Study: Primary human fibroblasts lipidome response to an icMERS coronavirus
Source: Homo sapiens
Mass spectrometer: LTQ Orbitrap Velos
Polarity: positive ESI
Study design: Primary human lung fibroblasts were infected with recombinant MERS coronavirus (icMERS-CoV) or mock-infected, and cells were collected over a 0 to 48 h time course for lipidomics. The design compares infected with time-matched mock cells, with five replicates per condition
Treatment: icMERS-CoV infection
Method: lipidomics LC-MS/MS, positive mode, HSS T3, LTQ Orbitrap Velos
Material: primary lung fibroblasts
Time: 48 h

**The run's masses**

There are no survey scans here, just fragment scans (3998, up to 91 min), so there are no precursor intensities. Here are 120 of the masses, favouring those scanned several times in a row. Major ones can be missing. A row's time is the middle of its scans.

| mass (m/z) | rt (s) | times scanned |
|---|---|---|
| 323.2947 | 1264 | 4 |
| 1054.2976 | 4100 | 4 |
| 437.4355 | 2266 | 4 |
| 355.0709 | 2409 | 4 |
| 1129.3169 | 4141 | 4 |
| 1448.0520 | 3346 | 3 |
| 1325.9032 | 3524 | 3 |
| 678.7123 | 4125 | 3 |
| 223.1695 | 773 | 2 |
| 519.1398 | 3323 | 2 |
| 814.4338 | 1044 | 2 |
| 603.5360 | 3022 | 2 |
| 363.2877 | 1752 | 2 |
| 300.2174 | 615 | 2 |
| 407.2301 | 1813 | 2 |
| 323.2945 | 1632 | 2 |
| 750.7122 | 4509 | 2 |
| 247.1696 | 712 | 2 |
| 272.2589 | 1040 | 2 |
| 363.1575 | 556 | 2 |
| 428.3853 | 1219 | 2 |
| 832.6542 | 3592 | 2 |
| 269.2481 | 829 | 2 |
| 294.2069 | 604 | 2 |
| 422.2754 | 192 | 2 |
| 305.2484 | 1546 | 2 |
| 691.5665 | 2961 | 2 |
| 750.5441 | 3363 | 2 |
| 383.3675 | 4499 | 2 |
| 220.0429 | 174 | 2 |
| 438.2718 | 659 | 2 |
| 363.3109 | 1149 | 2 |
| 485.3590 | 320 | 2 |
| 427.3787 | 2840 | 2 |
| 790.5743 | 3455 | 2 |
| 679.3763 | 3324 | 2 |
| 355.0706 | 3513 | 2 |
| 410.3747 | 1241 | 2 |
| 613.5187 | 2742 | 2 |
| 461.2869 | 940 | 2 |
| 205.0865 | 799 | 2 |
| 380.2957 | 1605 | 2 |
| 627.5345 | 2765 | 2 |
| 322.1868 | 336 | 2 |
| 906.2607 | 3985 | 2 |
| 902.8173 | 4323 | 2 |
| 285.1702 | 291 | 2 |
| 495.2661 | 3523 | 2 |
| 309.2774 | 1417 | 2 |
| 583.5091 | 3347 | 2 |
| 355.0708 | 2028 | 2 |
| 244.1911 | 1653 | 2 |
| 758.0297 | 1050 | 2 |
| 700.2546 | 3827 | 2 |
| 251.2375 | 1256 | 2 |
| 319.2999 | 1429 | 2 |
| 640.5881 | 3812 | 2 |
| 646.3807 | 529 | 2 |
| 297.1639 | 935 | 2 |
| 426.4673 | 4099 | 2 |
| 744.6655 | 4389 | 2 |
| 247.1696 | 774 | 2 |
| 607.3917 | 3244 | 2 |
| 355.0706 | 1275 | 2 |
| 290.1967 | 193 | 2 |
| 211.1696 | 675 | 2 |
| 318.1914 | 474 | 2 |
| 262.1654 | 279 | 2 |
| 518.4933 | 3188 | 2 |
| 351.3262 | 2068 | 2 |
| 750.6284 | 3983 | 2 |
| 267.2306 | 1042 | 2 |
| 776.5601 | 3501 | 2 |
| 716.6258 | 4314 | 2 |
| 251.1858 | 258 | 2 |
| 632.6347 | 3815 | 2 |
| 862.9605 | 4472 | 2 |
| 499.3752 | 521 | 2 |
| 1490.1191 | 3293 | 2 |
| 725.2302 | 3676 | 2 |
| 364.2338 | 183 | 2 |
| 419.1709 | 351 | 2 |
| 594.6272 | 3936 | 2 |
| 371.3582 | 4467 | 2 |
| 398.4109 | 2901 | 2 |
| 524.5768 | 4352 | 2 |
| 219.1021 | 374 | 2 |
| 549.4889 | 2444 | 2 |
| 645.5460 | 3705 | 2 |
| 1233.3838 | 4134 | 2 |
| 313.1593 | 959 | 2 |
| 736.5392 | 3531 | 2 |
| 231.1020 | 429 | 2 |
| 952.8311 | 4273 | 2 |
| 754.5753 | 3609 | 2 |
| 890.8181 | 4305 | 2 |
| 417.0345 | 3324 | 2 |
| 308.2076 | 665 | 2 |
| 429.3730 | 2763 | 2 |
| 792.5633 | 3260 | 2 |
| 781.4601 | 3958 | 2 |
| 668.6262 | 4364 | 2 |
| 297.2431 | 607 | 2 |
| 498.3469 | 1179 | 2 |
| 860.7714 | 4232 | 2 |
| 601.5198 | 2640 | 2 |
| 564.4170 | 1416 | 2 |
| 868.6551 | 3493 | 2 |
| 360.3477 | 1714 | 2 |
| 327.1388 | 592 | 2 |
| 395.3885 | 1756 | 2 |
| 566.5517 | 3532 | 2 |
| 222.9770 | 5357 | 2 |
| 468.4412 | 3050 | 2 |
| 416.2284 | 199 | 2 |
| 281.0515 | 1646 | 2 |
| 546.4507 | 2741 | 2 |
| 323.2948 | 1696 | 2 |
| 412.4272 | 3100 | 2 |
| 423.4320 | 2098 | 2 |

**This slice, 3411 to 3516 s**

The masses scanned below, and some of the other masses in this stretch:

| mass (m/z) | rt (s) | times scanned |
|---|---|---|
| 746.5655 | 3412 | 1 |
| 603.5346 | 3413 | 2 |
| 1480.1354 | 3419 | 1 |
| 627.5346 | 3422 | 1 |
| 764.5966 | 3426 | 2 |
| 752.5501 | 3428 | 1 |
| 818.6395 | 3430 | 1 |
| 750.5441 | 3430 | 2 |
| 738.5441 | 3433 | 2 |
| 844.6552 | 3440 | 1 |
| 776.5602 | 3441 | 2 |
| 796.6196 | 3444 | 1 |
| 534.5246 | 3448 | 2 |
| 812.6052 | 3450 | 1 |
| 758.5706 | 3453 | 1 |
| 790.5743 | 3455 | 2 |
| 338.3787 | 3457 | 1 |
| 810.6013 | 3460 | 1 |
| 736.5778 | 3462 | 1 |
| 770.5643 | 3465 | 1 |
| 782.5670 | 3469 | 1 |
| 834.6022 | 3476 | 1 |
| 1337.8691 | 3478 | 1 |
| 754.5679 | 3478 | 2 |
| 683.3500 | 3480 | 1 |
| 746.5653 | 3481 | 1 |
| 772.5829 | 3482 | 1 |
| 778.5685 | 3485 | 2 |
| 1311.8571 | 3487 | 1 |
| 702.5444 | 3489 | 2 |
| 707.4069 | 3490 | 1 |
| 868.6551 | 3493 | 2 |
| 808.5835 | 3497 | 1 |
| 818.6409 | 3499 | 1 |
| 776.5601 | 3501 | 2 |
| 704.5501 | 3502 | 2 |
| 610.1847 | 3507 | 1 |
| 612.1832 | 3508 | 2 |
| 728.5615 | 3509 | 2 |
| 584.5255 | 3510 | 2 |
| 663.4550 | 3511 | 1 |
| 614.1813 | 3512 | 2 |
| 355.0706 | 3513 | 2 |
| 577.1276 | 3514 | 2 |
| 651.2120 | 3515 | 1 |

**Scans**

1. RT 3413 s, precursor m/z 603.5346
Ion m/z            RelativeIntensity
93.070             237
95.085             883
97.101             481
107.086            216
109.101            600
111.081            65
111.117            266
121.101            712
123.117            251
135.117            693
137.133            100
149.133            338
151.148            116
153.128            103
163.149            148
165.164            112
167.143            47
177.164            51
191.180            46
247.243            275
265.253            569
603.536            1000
C39H71O4+; most likely C39H72O5 as [M+H-H2O]+. No structure assigned. Confidence 0.96. Likely class: Glycerolipids.
Peak assignments:
  m/z 93.070 C7H9+
  m/z 95.085 C7H11+
  m/z 97.101 C7H13+
  m/z 107.086 C8H11+
  m/z 109.101 C8H13+
  m/z 111.081 C7H11O+
  m/z 111.117 C8H15+
  m/z 121.101 C9H13+
  m/z 123.117 C9H15+
  m/z 135.117 C10H15+
  m/z 137.133 C10H17+
  m/z 149.133 C11H17+
  m/z 151.148 C11H19+
  m/z 153.128 C10H17O+
  m/z 163.149 C12H19+
  m/z 165.164 C12H21+
  m/z 167.143 C11H19O+
  m/z 177.164 C13H21+
  m/z 191.180 C14H23+
  m/z 247.243 C18H31+
  m/z 265.253 C18H33O+
  m/z 603.536 C39H71O4+ (precursor)

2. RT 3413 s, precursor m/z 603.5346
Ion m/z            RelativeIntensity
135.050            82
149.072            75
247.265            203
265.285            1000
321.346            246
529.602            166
Ion formula probably C39H71O4+. This scan alone may not settle the call. Some main peaks are unassigned, so the spectrum may be mixed.

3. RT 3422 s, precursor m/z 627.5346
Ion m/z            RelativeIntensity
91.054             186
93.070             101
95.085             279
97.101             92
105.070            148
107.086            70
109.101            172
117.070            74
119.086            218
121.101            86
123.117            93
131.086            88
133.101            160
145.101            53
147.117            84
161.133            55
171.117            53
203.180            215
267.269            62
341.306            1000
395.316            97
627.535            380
C41H71O4+; most likely C41H72O5 as [M+H-H2O]+. No structure assigned. Confidence 0.95.
Peak assignments:
  m/z 91.054 C7H7+
  m/z 93.070 C7H9+
  m/z 95.085 C7H11+
  m/z 97.101 C7H13+
  m/z 105.070 C8H9+
  m/z 107.086 C8H11+
  m/z 109.101 C8H13+
  m/z 117.070 C9H9+
  m/z 119.086 C9H11+
  m/z 121.101 C9H13+
  m/z 123.117 C9H15+
  m/z 131.086 C10H11+
  m/z 133.101 C10H13+
  m/z 145.101 C11H13+
  m/z 147.117 C11H15+
  m/z 161.133 C12H17+
  m/z 171.117 C13H15+
  m/z 203.180 C15H23+
  m/z 267.269 C18H35O+
  m/z 341.306 C21H41O3+
  m/z 395.316 C24H43O4+
  m/z 627.535 C41H71O4+ (precursor)

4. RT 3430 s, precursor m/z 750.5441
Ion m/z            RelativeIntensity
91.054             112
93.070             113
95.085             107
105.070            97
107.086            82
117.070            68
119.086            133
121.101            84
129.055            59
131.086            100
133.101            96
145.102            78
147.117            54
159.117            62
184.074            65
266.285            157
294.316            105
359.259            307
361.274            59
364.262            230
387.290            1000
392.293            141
Composition C43H77NO7P+; not identified further. Confidence 1.00. Likely class: Glycerophospholipids.
Peak assignments:
  m/z 91.054 C7H7+
  m/z 93.070 C7H9+
  m/z 95.085 C7H11+
  m/z 105.070 C8H9+
  m/z 107.086 C8H11+
  m/z 117.070 C9H9+
  m/z 119.086 C9H11+
  m/z 121.101 C9H13+
  m/z 129.055 C6H9O3+
  m/z 131.086 C10H11+
  m/z 133.101 C10H13+
  m/z 145.102 C11H13+
  m/z 147.117 C11H15+
  m/z 159.117 C12H15+
  m/z 184.074 C5H15NO4P+
  m/z 266.285 C18H36N+
  m/z 294.316 C20H40N+
  m/z 359.259 C23H35O3+
  m/z 361.274 C23H37O3+
  m/z 364.262 C18H39NO4P+
  m/z 387.290 C25H39O3+
  m/z 392.293 C20H43NO4P+

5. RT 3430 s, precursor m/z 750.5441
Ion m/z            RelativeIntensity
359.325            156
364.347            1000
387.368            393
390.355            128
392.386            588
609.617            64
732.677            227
Ion formula probably C43H77NO7P+. This scan alone may not settle the call. Some main peaks are unassigned, so the spectrum may be mixed.

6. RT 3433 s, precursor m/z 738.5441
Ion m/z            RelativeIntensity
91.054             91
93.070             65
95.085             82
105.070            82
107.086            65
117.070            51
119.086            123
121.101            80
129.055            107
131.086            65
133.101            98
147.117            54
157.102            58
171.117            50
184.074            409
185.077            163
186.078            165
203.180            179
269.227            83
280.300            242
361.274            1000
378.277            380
Composition C42H77NO7P+; not identified further. Confidence 1.00.
Peak assignments:
  m/z 91.054 C7H7+
  m/z 93.070 C7H9+
  m/z 95.085 C7H11+
  m/z 105.070 C8H9+
  m/z 107.086 C8H11+
  m/z 117.070 C9H9+
  m/z 119.086 C9H11+
  m/z 121.101 C9H13+
  m/z 129.055 C6H9O3+
  m/z 131.086 C10H11+
  m/z 133.101 C10H13+
  m/z 147.117 C11H15+
  m/z 157.102 C12H13+
  m/z 171.117 C13H15+
  m/z 184.074 C5H15NO4P+
  m/z 203.180 C15H23+
  m/z 269.227 C20H29+
  m/z 280.300 C19H38N+
  m/z 361.274 C23H37O3+
  m/z 378.277 C19H41NO4P+

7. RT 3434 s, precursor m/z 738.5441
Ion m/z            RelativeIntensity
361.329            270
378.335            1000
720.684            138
Composition C42H77NO7P+; not identified further. This scan alone may not settle the call. Confidence 0.98.
Peak assignments:
  m/z 378.335 C24H44NO2+

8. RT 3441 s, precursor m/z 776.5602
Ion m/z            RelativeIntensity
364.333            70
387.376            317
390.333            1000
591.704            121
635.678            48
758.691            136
Composition C45H79NO7P+; not identified further. This scan alone may not settle the call.

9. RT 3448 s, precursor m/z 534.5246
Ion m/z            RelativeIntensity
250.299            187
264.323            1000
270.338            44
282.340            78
Composition C35H68NO2+; not identified further. This scan alone may not settle the call. Some main peaks are unassigned, so the spectrum may be mixed.

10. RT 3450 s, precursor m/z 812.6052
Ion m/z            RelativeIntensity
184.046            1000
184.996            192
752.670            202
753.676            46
Ion formula probably C46H85NO8P+. What was isolated is the M+2 isotope of that ion.

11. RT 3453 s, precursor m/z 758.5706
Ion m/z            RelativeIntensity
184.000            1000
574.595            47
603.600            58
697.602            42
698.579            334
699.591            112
C42H81NO8P+; most likely C42H80NO8P as [M+H]+. No structure assigned. Confidence 0.74. Likely class: Glycerophospholipids. This scan alone may not settle the call.
Peak assignments:
  m/z 184.000 C3H7NO6P+
  m/z 574.595 C39H76NO+ (C3H5O7P lost)

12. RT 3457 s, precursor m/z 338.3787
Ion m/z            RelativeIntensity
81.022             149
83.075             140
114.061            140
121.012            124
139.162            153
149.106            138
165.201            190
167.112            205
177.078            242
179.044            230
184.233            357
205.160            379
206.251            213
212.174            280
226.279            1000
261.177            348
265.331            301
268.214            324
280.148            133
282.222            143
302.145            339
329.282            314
Ion formula probably C23H48N+. This scan alone may not settle the call.

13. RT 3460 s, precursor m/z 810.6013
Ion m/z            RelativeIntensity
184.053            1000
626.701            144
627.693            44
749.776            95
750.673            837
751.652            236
Tentatively the lipid PC 38:4 (C46H84NO8P, [M+H]+). Some main peaks are unassigned, so the spectrum may be mixed.

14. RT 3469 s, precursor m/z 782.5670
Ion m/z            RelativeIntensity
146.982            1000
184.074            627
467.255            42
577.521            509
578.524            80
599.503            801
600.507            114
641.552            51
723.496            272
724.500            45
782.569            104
Composition C42H82NNaO8P+; not identified further. Confidence 0.97.
Peak assignments:
  m/z 146.982 C2H5NaO4P+
  m/z 467.255 C23H41NaO6P+
  m/z 577.521 C37H69O4+
  m/z 723.496 C39H73NaO8P+ (C3H9N lost)
  m/z 782.569 C42H82NNaO8P+ (precursor)

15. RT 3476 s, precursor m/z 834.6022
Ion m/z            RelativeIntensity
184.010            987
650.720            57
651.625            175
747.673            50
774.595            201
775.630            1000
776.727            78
Ion formula probably C48H85NO8P+.

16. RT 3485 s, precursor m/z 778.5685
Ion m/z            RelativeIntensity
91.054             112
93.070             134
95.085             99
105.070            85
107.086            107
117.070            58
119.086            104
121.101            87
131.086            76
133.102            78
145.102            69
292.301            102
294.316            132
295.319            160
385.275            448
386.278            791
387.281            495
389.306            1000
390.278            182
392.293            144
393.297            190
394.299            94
By mass alone: 145.102 C11H13+, 133.102 C10H13+, 131.086 C10H11+, 121.101 C9H13+, 119.086 C9H11+, 117.070 C9H9+, 107.086 C8H11+, 105.070 C8H9+, 95.085 C7H11+, 93.070 C7H9+, 91.054 C7H7+. Formula: undetermined. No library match.

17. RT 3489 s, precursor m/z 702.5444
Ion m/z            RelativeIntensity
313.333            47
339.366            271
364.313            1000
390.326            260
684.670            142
C39H77NO7P+; most likely C39H76NO7P as [M+H]+. No structure assigned. This scan alone may not settle the call. Confidence 0.92.

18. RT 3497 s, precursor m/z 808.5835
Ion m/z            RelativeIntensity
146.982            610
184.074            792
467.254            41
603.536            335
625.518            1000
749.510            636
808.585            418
Ion formula probably C44H84NNaO8P+. Confidence 0.77. Likely class: Glycerophospholipids.
Peak assignments:
  m/z 146.982 C2H5NaO4P+
  m/z 467.254 C23H41NaO6P+
  m/z 603.536 C39H71O4+
  m/z 749.510 C41H75NaO8P+ (C3H9N lost)
  m/z 808.585 C44H84NNaO8P+ (precursor)

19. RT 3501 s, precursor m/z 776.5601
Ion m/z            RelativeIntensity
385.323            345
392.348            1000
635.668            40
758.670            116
Composition C45H79NO7P+; not identified further. This scan alone may not settle the call.

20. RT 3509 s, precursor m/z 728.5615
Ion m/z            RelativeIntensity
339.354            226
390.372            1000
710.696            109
C41H79NO7P+; most likely C41H78NO7P as [M+H]+. No structure assigned. Confidence 0.93. Likely class: Glycerophospholipids. This scan alone may not settle the call.
Peak assignments:
  m/z 390.372 C26H48NO+

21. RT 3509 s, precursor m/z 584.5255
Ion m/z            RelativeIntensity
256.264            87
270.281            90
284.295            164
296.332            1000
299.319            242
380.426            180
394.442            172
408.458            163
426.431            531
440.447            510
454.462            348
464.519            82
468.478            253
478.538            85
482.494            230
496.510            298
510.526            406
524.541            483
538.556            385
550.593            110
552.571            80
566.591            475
Composition C35H70NO5+; not identified further. Confidence 0.99.
Peak assignments:
  m/z 256.264 C16H34NO+
  m/z 270.281 C17H36NO+
  m/z 284.295 C18H38NO+
  m/z 296.332 C20H42N+
  m/z 380.426 C26H54N+
  m/z 394.442 C27H56N+ (C8H14O5 lost)
  m/z 408.458 C28H58N+ (C7H12O5 lost)
  m/z 426.431 C27H56NO2+ (C8H14O3 lost)
  m/z 440.447 C28H58NO2+ (C7H12O3 lost)
  m/z 454.462 C29H60NO2+ (C6H10O3 lost)
  m/z 464.519 C32H66N+ (C3H4O5 lost)
  m/z 468.478 C30H62NO2+ (C5H8O3 lost)
  m/z 482.494 C31H64NO2+ (C4H6O3 lost)
  m/z 496.510 C32H66NO2+ (C3H4O3 lost)
  m/z 510.526 C33H68NO2+ (C2H2O3 lost)

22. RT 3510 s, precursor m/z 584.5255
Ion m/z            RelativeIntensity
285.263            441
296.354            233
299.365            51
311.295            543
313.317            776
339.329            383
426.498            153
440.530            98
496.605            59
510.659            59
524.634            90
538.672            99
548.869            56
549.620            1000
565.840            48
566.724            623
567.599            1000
Ion formula probably C35H70NO5+. Some main peaks are unassigned, so the spectrum may be mixed.

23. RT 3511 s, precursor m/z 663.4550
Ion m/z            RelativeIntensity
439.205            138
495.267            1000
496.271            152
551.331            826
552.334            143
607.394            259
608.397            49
[M+H]+ of C42H63O4P; best candidate, uncertain: Tris(2,4-di-tert-butylphenyl)phosphate, CC(C)(C)c1ccc(OP(=O)(Oc2ccc(C(C)(C)C)cc2C(C)(C)C)Oc2ccc(C(C)(C)C)cc2C(C)(C)C)c(C(C)(C)C)c1. Confidence 0.64. Likely class: Organic phosphoric acids and derivatives.
Peak assignments:
  m/z 439.205 C26H32O4P+
  m/z 495.267 C30H40O4P+ (C12H24 lost)
  m/z 551.331 C34H48O4P+ (C8H16 lost)
  m/z 607.394 C38H56O4P+ (C4H8 lost)
Chance of each structure for C42H63O4P [M+H]+:
  Tris(2,4-di-tert-butylphenyl)phosphate, CC(C)(C)c1ccc(OP(=O)(Oc2ccc(C(C)(C)C)cc2C(C)(C)C)Oc2ccc(C(C)(C)C)cc2C(C)(C)C)c(C(C)(C)C)c1 (64%)
  none of these (36%)

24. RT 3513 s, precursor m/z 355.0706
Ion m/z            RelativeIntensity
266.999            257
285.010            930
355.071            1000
Reads as siloxane background ion. Confidence 0.95.

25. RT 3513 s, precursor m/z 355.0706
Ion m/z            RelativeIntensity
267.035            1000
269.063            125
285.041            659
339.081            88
Reads as siloxane background ion. This scan alone may not settle the call. Confidence 0.93.

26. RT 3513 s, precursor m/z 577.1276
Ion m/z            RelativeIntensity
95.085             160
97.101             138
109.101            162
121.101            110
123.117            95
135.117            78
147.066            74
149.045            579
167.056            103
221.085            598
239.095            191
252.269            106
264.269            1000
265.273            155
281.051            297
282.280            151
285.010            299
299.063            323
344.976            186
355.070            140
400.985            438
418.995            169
By mass alone: 135.117 C10H15+, 123.117 C9H15+, 121.101 C9H13+, 109.101 C8H13+, 97.101 C7H13+, 95.085 C7H11+. Formula: undetermined. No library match.

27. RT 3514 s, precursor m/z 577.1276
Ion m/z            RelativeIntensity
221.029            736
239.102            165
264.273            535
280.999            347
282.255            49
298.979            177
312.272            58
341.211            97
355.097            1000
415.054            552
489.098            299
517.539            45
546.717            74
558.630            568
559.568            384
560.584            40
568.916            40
Reads as siloxane background ion. This scan alone may not settle the call. Confidence 0.93.

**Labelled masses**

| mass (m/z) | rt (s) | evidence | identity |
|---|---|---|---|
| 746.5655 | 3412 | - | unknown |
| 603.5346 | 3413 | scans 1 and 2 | probably C39H72O5 [M+H-H2O]+ |
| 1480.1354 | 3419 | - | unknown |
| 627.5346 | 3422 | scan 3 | probably C41H72O5 [M+H-H2O]+ |
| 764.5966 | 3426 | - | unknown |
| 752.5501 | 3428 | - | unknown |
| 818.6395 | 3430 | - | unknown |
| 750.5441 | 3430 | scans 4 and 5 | C43H77NO7P+ |
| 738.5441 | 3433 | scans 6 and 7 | C42H77NO7P+ |
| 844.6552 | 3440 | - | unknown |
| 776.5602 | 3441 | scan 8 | probably C45H79NO7P+ |
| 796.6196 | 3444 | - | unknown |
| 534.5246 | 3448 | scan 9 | probably C35H68NO2+ (the spectrum may be mixed) |
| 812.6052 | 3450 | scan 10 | perhaps an isotope peak of C46H85NO8P+ |
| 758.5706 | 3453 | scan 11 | probably C42H80NO8P [M+H]+ |
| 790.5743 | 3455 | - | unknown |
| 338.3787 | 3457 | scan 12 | tentatively C23H48N+ |
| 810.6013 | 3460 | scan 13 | tentatively PC 38:4, C46H84NO8P [M+H]+ (the spectrum may be mixed) |
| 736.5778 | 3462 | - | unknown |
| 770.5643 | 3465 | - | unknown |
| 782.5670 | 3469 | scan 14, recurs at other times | C42H82NNaO8P+ (perhaps background, or a peak's tail) |
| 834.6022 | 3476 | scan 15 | tentatively C48H85NO8P+ |
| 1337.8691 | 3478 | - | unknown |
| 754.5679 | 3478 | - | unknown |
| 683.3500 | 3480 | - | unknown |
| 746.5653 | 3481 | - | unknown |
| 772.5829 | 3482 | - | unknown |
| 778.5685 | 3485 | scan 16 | unknown |
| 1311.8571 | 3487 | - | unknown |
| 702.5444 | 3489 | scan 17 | probably C39H76NO7P [M+H]+ |
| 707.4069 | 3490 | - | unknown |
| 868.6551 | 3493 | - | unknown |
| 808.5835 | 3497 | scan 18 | tentatively C44H84NNaO8P+ |
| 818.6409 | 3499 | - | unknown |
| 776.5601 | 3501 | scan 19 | probably C45H79NO7P+ |
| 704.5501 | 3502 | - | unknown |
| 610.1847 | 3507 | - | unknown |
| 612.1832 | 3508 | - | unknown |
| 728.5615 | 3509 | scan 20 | probably C41H78NO7P [M+H]+ |
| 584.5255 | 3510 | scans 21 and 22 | C35H70NO5+ |
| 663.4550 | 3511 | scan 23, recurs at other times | tentatively Tris(2,4-di-tert-butylphenyl)phosphate, C42H63O4P [M+H]+, usually a lab contaminant (perhaps background, or a peak's tail) |
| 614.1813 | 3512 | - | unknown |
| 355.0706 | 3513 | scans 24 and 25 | probably a siloxane background ion |
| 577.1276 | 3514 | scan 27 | probably a siloxane background ion |
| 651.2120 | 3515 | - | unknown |